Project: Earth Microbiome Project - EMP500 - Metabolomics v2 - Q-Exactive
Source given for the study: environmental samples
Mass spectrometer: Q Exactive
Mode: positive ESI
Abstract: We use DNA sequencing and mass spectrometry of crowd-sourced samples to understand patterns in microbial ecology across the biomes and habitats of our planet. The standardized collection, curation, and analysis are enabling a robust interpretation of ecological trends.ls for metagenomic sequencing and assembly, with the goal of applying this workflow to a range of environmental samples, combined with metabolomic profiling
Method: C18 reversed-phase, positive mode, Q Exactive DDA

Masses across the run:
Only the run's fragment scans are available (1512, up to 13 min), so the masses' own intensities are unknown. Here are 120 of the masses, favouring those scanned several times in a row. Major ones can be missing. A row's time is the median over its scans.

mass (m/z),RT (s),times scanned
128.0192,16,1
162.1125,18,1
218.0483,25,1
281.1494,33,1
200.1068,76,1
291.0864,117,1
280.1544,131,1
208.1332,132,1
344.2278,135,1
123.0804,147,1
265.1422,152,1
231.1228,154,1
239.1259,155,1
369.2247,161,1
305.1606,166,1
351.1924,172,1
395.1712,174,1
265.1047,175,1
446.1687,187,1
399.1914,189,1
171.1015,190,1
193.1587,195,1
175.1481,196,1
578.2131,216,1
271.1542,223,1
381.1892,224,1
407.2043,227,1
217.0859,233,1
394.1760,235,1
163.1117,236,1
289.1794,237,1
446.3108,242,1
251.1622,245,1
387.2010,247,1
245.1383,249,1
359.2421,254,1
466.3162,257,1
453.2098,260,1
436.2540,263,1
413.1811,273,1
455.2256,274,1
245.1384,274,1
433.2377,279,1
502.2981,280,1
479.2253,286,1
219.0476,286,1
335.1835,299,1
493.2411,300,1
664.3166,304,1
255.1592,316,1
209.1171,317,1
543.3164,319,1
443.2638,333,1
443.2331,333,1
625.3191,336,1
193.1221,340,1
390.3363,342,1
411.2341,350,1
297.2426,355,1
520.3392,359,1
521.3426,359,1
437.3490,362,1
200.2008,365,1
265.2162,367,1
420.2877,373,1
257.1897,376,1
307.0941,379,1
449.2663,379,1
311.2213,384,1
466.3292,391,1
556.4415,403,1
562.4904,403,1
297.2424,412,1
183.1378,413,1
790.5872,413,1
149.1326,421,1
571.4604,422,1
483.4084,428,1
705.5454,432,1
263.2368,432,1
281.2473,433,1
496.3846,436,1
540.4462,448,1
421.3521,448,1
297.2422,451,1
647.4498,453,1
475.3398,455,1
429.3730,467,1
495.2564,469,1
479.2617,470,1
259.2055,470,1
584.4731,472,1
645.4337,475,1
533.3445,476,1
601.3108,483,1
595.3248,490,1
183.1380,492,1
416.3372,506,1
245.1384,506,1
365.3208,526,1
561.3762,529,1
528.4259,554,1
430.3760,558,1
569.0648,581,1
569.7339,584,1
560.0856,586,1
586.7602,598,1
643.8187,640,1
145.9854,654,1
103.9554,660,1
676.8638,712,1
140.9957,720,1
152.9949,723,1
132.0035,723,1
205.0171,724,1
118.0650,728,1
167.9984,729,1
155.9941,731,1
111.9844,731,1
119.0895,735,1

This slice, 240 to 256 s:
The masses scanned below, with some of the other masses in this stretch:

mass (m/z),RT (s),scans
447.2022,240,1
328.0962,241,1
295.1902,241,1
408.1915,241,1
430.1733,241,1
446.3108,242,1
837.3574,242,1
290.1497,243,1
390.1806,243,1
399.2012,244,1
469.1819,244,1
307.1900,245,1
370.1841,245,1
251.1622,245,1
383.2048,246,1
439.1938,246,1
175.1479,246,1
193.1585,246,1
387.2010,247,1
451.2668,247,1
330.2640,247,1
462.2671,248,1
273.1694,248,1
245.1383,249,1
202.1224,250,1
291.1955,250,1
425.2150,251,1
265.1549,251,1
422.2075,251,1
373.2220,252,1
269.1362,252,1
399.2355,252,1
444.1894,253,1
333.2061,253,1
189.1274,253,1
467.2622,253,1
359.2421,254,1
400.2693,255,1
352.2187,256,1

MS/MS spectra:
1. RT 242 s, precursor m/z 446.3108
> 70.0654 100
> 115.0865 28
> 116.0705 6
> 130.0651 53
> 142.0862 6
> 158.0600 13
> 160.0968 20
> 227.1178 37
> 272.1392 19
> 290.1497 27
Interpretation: Tentative composition C23H44NO7+. This ion alone may not settle the call. Estimated probability 0.70.
Peaks:
m/z 160.0968 C7H14NO3+
m/z 158.0600 C10H8NO+

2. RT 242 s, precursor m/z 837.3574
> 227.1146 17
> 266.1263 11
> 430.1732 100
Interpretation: C46H50N6NaO8+; most likely C23H25N3O4 as [2M+Na]+. No structure assigned. This ion alone may not settle the call. Estimated probability 0.90.
Peaks:
m/z 266.1263 C14H17N3NaO+

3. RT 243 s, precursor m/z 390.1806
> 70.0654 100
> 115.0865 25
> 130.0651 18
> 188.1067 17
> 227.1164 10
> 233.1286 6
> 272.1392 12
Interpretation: Elutes with scan 2, and together they fit one molecule, C23H25N3O4, as [2M+Na]+ there and [M+H-H2O]+ here. Without that clue: Small ions: 130.0651 C9H8N+, 115.0865 C5H11N2O+, 70.0654 C4H8N+. Candidate ion formulas, none certain: C23H24N3O3+, score 0.37; C15H28N5O5S+, score 0.10. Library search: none.

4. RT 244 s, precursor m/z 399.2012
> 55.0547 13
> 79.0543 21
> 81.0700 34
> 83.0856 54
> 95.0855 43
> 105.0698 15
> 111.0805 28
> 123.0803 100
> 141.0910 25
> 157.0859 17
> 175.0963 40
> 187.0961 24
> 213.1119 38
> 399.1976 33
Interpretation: Tentative composition C20H31O8+. Estimated probability 0.78.
Peaks:
m/z 399.1976 C20H31O8+ (precursor)
m/z 213.1119 C11H17O4+
m/z 187.0961 C9H15O4+
m/z 175.0963 C8H15O4+
m/z 157.0859 C8H13O3+
m/z 141.0910 C8H13O2+
m/z 123.0803 C8H11O+
m/z 111.0805 C7H11O+
m/z 105.0698 C8H9+
m/z 95.0855 C7H11+
m/z 83.0856 C6H11+
m/z 81.0700 C6H9+
m/z 79.0543 C6H7+
m/z 55.0547 C4H7+

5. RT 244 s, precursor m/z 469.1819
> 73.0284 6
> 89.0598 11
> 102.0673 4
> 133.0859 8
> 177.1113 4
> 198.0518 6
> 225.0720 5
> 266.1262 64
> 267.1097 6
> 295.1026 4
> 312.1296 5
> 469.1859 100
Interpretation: Small ions: 133.0859 C6H13O3+, 89.0598 C4H9O2+, 73.0284 C3H5O2+. No formula scored well. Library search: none.

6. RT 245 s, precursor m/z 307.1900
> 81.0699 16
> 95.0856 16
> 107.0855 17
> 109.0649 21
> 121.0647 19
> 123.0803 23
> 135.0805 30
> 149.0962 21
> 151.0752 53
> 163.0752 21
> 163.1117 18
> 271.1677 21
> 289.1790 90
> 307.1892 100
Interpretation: A weak lead: FA 18:5;O2, C18H26O4, [M+H]+. Estimated probability 0.56.
Peaks:
m/z 307.1892 C18H27O4+ (precursor)
m/z 289.1790 C18H25O3+
m/z 163.1117 C11H15O+
m/z 163.0752 C10H11O2+
m/z 151.0752 C9H11O2+
m/z 149.0962 C10H13O+
m/z 135.0805 C9H11O+
m/z 123.0803 C8H11O+
m/z 121.0647 C8H9O+
m/z 109.0649 C7H9O+
m/z 107.0855 C8H11+
m/z 95.0856 C7H11+
m/z 81.0699 C6H9+

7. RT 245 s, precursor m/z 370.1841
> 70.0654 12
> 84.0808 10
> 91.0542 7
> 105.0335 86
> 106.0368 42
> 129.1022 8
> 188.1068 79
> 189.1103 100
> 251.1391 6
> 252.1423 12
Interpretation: Tentative composition C21H25N2O4+. What was isolated is the M+1 isotope of that ion. Estimated probability 0.56.

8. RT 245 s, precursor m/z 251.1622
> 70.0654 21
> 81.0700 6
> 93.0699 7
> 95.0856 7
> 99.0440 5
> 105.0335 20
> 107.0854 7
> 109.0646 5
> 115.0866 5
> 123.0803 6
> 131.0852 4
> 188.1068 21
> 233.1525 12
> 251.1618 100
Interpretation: Neutral losses: H2O to 233.1525. Small ions: 131.0852 C10H11+, 123.0803 C8H11O+, 115.0866 C5H11N2O+, 109.0646 C7H9O+, 107.0854 C8H11+, 99.0440 C5H7O2+, 95.0856 C7H11+, 93.0699 C7H9+, 81.0700 C6H9+, 70.0654 C4H8N+. No formula scored well. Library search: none.

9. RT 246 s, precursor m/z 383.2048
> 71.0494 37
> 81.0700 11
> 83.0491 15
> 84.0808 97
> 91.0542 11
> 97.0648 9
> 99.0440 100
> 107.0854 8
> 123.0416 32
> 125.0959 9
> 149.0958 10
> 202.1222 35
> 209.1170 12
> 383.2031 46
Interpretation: Small ions: 149.0958 C10H13O+, 125.0959 C8H13O+, 107.0854 C8H11+, 99.0440 C5H7O2+, 97.0648 C6H9O+, 91.0542 C7H7+, 84.0808 C5H10N+, 83.0491 C5H7O+, 81.0700 C6H9+, 71.0494 C4H7O+. No formula scored well. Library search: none.

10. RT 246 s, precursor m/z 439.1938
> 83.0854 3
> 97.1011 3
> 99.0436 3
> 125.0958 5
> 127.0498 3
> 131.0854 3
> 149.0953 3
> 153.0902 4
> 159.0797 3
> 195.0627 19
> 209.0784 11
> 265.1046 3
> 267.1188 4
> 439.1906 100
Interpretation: Small ions: 131.0854 C10H11+, 127.0498 C5H7N2O2+, 125.0958 C8H13O+, 99.0436 C5H7O2+, 97.1011 C7H13+, 83.0854 C6H11+. Candidate ion formulas, none certain: C18H27N6O7+, score 0.12. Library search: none.

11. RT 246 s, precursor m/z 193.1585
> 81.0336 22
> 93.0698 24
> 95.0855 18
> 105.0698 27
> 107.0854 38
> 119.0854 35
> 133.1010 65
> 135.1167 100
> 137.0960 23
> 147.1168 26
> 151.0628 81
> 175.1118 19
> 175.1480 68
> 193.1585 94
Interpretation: Composition C13H21O+; not identified further. Estimated probability 1.00.
Peaks:
m/z 193.1585 C13H21O+ (precursor)
m/z 175.1480 C13H19+
m/z 147.1168 C11H15+
m/z 137.0960 C9H13O+
m/z 135.1167 C10H15+
m/z 133.1010 C10H13+
m/z 119.0854 C9H11+
m/z 107.0854 C8H11+
m/z 105.0698 C8H9+
m/z 95.0855 C7H11+
m/z 93.0698 C7H9+
m/z 81.0336 C5H5O+
Possible structures for C13H20O [M+H]+ (probability):
Ionone, CC(=O)C=CC1C(C)=CCCC1(C)C: 17%
pseudoionone, CC(=O)C=CC=C(C)CCC=C(C)C: 3%
other: 80%

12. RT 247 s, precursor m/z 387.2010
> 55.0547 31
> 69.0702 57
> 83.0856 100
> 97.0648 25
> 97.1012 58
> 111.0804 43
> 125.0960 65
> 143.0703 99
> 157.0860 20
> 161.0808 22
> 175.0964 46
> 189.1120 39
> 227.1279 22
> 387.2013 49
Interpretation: Composition C19H31O8+; not identified further. Estimated probability 0.96.
Peaks:
m/z 387.2013 C19H31O8+ (precursor)
m/z 227.1279 C12H19O4+
m/z 189.1120 C9H17O4+
m/z 175.0964 C8H15O4+
m/z 161.0808 C7H13O4+
m/z 157.0860 C8H13O3+
m/z 143.0703 C7H11O3+
m/z 125.0960 C8H13O+
m/z 111.0804 C7H11O+
m/z 97.1012 C7H13+
m/z 97.0648 C6H9O+
m/z 83.0856 C6H11+
m/z 69.0702 C5H9+
m/z 55.0547 C4H7+

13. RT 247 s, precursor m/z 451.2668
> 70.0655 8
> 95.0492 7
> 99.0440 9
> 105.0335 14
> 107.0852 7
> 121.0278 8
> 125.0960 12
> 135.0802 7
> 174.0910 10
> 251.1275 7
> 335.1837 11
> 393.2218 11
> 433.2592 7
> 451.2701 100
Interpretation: Small ions: 135.0802 C9H11O+, 125.0960 C8H13O+, 107.0852 C8H11+, 99.0440 C5H7O2+, 95.0492 C6H7O+, 70.0655 C4H8N+. No formula scored well. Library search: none.

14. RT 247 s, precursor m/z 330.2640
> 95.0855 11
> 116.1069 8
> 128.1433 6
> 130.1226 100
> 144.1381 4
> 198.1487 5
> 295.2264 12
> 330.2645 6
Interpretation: Composition C18H36NO4+; not identified further. Estimated probability 0.99.
Peaks:
m/z 330.2645 C18H36NO4+ (precursor)
m/z 295.2264 C18H31O3+
m/z 198.1487 C11H20NO2+
m/z 144.1381 C8H18NO+
m/z 130.1226 C7H16NO+
m/z 128.1433 C8H18N+
m/z 116.1069 C6H14NO+
m/z 95.0855 C7H11+

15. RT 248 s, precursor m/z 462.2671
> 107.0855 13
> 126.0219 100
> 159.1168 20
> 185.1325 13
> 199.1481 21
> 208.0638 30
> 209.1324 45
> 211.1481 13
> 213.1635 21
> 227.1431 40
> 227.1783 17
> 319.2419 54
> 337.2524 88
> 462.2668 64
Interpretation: Tentative composition C26H40NO4S+. Estimated probability 0.64.
Peaks:
m/z 462.2668 C26H40NO4S+ (precursor)
m/z 337.2524 C24H33O+
m/z 319.2419 C24H31+
m/z 227.1431 C16H19O+
m/z 213.1635 C16H21+
m/z 211.1481 C16H19+
m/z 209.1324 C16H17+
m/z 208.0638 C7H14NO4S+
m/z 199.1481 C15H19+
m/z 185.1325 C14H17+
m/z 159.1168 C12H15+
m/z 126.0219 C2H8NO3S+
m/z 107.0855 C8H11+

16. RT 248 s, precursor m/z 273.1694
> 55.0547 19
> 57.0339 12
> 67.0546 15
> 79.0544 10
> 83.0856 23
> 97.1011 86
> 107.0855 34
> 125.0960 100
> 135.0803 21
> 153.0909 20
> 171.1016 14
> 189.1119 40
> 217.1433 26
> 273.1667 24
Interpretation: C14H25O5+; most likely C14H24O5 as [M+H]+. No structure assigned. Estimated probability 0.83.
Peaks:
m/z 273.1667 C14H25O5+ (precursor)
m/z 217.1433 C11H21O4+
m/z 189.1119 C9H17O4+
m/z 171.1016 C9H15O3+
m/z 153.0909 C9H13O2+
m/z 135.0803 C9H11O+
m/z 125.0960 C8H13O+
m/z 107.0855 C8H11+
m/z 97.1011 C7H13+
m/z 83.0856 C6H11+
m/z 79.0544 C6H7+
m/z 67.0546 C5H7+
m/z 57.0339 C3H5O+
m/z 55.0547 C4H7+

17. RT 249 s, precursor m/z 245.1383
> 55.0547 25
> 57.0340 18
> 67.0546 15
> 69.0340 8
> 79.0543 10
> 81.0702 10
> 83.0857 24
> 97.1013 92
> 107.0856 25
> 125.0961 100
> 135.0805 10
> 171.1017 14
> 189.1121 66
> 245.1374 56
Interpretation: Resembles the [M+H]+ spectrum of Diethyl 2-methyl-3-oxosuccinate (CCOC(=O)C(=O)C(C)C(=O)OCC, m/z 203.0914); the precursor differs by +C3H6. (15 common, 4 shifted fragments) Formula C12H20O5, [M+H]+. Treat the relationship as a lead only.
Peaks:
m/z 245.1374 C12H21O5+ (precursor)
m/z 189.1121 C9H17O4+
m/z 171.1017 C9H15O3+
m/z 135.0805 C9H11O+
m/z 125.0961 C8H13O+
m/z 107.0856 C8H11+
m/z 97.1013 C7H13+
m/z 83.0857 C6H11+
m/z 81.0702 C6H9+
m/z 79.0543 C6H7+
m/z 69.0340 C4H5O+
m/z 67.0546 C5H7+
m/z 57.0340 C3H5O+
m/z 55.0547 C4H7+

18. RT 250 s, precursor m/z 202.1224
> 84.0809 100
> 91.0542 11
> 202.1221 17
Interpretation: C13H16NO+; most likely C13H15NO as [M+H]+. No structure assigned. Estimated probability 0.89.
Peaks:
m/z 202.1221 C13H16NO+ (precursor)
m/z 91.0542 C7H7+
m/z 84.0809 C5H10N+
Possible structures for C13H15NO [M+H]+ (probability):
Phenylazabicyclo-(4,2,0)-Octanon, O=C1C(c2ccccc2)C2CCCCN12: 37%
1,2,3,4,7,11b-hexahydrobenzo[a]quinolizin-6-one, O=C1Cc2ccccc2C2CCCCN12: 5%
other: 58%

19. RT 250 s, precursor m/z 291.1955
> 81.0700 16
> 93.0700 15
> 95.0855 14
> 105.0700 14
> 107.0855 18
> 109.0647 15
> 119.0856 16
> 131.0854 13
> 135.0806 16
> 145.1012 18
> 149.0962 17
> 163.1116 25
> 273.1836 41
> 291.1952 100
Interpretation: Composition C18H27O3+; not identified further. Estimated probability 1.00.
Peaks:
m/z 291.1952 C18H27O3+ (precursor)
m/z 163.1116 C11H15O+
m/z 149.0962 C10H13O+
m/z 145.1012 C11H13+
m/z 135.0806 C9H11O+
m/z 131.0854 C10H11+
m/z 119.0856 C9H11+
m/z 109.0647 C7H9O+
m/z 107.0855 C8H11+
m/z 105.0700 C8H9+
m/z 95.0855 C7H11+
m/z 93.0700 C7H9+
m/z 81.0700 C6H9+

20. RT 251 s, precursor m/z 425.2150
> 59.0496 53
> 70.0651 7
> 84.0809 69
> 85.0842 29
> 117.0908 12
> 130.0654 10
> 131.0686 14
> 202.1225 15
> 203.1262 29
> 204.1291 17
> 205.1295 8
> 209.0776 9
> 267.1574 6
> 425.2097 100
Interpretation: Small ions: 130.0654 C9H8N+, 117.0908 C6H13O2+, 84.0809 C5H10N+, 70.0651 C4H8N+, 59.0496 C3H7O+. No formula scored well. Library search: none.

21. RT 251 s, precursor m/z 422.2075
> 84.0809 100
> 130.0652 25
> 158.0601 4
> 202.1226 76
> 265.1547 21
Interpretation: C24H28N3O4+; most likely C24H27N3O4 as [M+H]+. No structure assigned. Estimated probability 0.99.
Peaks:
m/z 265.1547 C14H21N2O3+
m/z 202.1226 C13H16NO+
m/z 158.0601 C10H8NO+
m/z 130.0652 C9H8N+
m/z 84.0809 C5H10N+
Possible structures for C24H27N3O4 [M+H]+ (probability):
O=C(Cc1ccccc1)NCCCCC(NC(=O)Cc1c[nH]c2ccccc12)C(=O)O (in silico): 18%
other: 82%

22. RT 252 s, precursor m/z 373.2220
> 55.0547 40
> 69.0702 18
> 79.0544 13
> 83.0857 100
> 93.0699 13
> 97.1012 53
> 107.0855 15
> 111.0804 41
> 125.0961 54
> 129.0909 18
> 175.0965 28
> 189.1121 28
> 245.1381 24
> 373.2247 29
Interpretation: Tentative composition C19H33O7+. Estimated probability 0.88.
Peaks:
m/z 373.2247 C19H33O7+ (precursor)
m/z 245.1381 C12H21O5+
m/z 189.1121 C9H17O4+
m/z 175.0965 C8H15O4+
m/z 129.0909 C7H13O2+
m/z 125.0961 C8H13O+
m/z 111.0804 C7H11O+
m/z 107.0855 C8H11+
m/z 97.1012 C7H13+
m/z 93.0699 C7H9+
m/z 83.0857 C6H11+
m/z 79.0544 C6H7+
m/z 69.0702 C5H9+
m/z 55.0547 C4H7+

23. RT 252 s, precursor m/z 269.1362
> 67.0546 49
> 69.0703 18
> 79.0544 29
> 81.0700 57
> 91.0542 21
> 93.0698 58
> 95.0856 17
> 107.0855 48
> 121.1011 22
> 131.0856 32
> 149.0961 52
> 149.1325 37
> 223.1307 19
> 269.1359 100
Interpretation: Tentative composition C12H22NaO5+. Estimated probability 0.59.
Peaks:
m/z 269.1359 C12H22NaO5+ (precursor)
m/z 223.1307 C11H20NaO3+
m/z 149.1325 C11H17+
m/z 149.0961 C10H13O+
m/z 131.0856 C10H11+
m/z 121.1011 C9H13+
m/z 107.0855 C8H11+
m/z 95.0856 C7H11+
m/z 93.0698 C7H9+
m/z 91.0542 C7H7+
m/z 81.0700 C6H9+
m/z 79.0544 C6H7+
m/z 69.0703 C5H9+
m/z 67.0546 C5H7+

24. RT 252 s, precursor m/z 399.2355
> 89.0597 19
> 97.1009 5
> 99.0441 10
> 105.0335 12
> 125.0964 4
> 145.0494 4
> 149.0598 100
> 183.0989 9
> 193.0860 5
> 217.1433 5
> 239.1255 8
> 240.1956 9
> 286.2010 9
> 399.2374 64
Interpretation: C19H36NaO7+; most likely C19H36O7 as [M+Na]+. No structure assigned. A better scan would help confirm this. Estimated probability 0.75.
Peaks:
m/z 399.2374 C19H36NaO7+ (precursor)
m/z 239.1255 C11H20NaO4+
m/z 217.1433 C11H21O4+
m/z 193.0860 C11H13O3+
m/z 183.0989 C8H16NaO3+
m/z 149.0598 C9H9O2+
m/z 145.0494 C6H9O4+
m/z 125.0964 C8H13O+
m/z 105.0335 C7H5O+
m/z 99.0441 C5H7O2+
m/z 97.1009 C7H13+
m/z 89.0597 C4H9O2+

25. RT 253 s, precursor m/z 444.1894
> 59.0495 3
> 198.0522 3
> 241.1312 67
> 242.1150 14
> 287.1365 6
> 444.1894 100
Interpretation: Appears at about the same time as scan 21, and the two masses fit one molecule, C24H27N3O4, as [M+H]+ there and [M+Na]+ here. That would make the ion C24H27N3NaO4+.
Peaks:
m/z 444.1894 C24H27N3NaO4+ (precursor)
m/z 287.1365 C14H20N2NaO3+
m/z 242.1150 C13H17NNaO2+
m/z 241.1312 C13H18N2NaO+
m/z 198.0522 C10H9NNaO2+
m/z 59.0495 C3H7O+

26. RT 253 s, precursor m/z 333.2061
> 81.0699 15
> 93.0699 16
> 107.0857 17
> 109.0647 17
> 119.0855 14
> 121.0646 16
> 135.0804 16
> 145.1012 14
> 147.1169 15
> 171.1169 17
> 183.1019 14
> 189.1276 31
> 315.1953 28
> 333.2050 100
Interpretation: Composition C20H29O4+; not identified further. Estimated probability 1.00.
Peaks:
m/z 333.2050 C20H29O4+ (precursor)
m/z 315.1953 C20H27O3+
m/z 189.1276 C13H17O+
m/z 183.1019 C10H15O3+
m/z 171.1169 C13H15+
m/z 147.1169 C11H15+
m/z 145.1012 C11H13+
m/z 135.0804 C9H11O+
m/z 121.0646 C8H9O+
m/z 119.0855 C9H11+
m/z 109.0647 C7H9O+
m/z 107.0857 C8H11+
m/z 93.0699 C7H9+
m/z 81.0699 C6H9+

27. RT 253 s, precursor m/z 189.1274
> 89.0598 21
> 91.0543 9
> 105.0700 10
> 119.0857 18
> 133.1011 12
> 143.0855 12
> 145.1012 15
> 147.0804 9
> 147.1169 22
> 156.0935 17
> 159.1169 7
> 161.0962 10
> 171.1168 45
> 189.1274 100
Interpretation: Composition C13H17O+; not identified further. Estimated probability 1.00.
Peaks:
m/z 189.1274 C13H17O+ (precursor)
m/z 171.1168 C13H15+
m/z 161.0962 C11H13O+
m/z 159.1169 C12H15+
m/z 156.0935 C12H12+•
m/z 147.1169 C11H15+
m/z 147.0804 C10H11O+
m/z 145.1012 C11H13+
m/z 143.0855 C11H11+
m/z 133.1011 C10H13+
m/z 119.0857 C9H11+
m/z 105.0700 C8H9+
m/z 91.0543 C7H7+

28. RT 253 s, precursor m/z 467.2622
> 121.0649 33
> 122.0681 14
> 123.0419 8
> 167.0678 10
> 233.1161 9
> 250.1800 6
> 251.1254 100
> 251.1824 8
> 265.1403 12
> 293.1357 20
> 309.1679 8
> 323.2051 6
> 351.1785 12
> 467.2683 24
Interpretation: Tentative composition C23H40NaO8+. Estimated probability 0.70.
Peaks:
m/z 351.1785 C17H28NaO6+
m/z 309.1679 C15H26NaO5+
m/z 293.1357 C14H22NaO5+
m/z 265.1403 C13H22NaO4+
m/z 251.1254 C12H20NaO4+
m/z 167.0678 C7H12NaO3+
m/z 123.0419 C5H8NaO2+
m/z 121.0649 C8H9O+

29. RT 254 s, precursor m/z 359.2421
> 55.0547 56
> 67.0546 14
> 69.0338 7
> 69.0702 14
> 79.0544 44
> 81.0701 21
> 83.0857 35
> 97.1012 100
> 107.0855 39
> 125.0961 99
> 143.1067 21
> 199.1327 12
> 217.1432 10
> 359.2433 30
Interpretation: Tentative composition C19H35O6+. This ion alone may not settle the call. Estimated probability 0.84.
Peaks:
m/z 359.2433 C19H35O6+ (precursor)
m/z 217.1432 C11H21O4+
m/z 199.1327 C11H19O3+
m/z 143.1067 C8H15O2+
m/z 125.0961 C8H13O+
m/z 107.0855 C8H11+
m/z 97.1012 C7H13+
m/z 83.0857 C6H11+
m/z 81.0701 C6H9+
m/z 79.0544 C6H7+
m/z 69.0702 C5H9+
m/z 69.0338 C4H5O+
m/z 67.0546 C5H7+
m/z 55.0547 C4H7+

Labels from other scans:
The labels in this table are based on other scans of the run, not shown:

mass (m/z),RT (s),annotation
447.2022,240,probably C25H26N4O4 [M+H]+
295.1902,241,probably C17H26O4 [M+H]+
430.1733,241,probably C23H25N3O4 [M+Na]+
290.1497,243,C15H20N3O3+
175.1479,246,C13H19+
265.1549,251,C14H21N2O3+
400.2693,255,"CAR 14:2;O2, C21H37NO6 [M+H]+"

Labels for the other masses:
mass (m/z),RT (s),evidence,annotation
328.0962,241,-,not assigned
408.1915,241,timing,probably [M+H]+ of the molecule that gives 430.1733 (C23H25N3O4)
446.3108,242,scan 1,tentatively C23H44NO7+
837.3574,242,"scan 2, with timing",probably [2M+Na]+ of the molecule that gives 430.1733 (C23H25N3O4)
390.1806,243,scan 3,not assigned
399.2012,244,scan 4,tentatively C20H31O8+
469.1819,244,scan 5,not assigned
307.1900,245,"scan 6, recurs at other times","tentatively FA 18:5;O2, C18H26O4 [M+H]+ (perhaps background, or a peak's tail)"
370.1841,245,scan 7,perhaps an isotope peak of C21H25N2O4+
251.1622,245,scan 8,not assigned
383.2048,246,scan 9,not assigned
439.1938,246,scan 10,not assigned
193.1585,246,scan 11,C13H21O+
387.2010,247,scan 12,C19H31O8+
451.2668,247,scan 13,not assigned
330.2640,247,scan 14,C18H36NO4+
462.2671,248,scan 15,tentatively C26H40NO4S+
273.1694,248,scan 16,probably C14H24O5 [M+H]+
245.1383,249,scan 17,probably C12H20O5 [M+H]+
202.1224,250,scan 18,probably C13H15NO [M+H]+
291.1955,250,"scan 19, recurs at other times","C18H27O3+ (perhaps background, or a peak's tail)"
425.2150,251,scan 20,not assigned
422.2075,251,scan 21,probably C24H27N3O4 [M+H]+
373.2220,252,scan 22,tentatively C19H33O7+
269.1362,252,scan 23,tentatively C12H22NaO5+
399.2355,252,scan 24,probably C19H36O7 [M+Na]+
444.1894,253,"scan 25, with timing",probably [M+Na]+ of the molecule that gives 422.2075 (C24H27N3O4)
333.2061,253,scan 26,C20H29O4+
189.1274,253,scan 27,C13H17O+
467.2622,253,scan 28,tentatively C23H40NaO8+
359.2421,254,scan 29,tentatively C19H35O6+
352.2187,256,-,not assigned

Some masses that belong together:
- At 241 s, 3 masses probably come from one molecule, C23H25N3O4: 430.1733 [M+Na]+, 408.1915 [M+H]+ and 837.3574 [2M+Na]+.
- At 251 s, 2 masses probably come from one molecule, C24H27N3O4: 422.2075 [M+H]+ and 444.1894 [M+Na]+.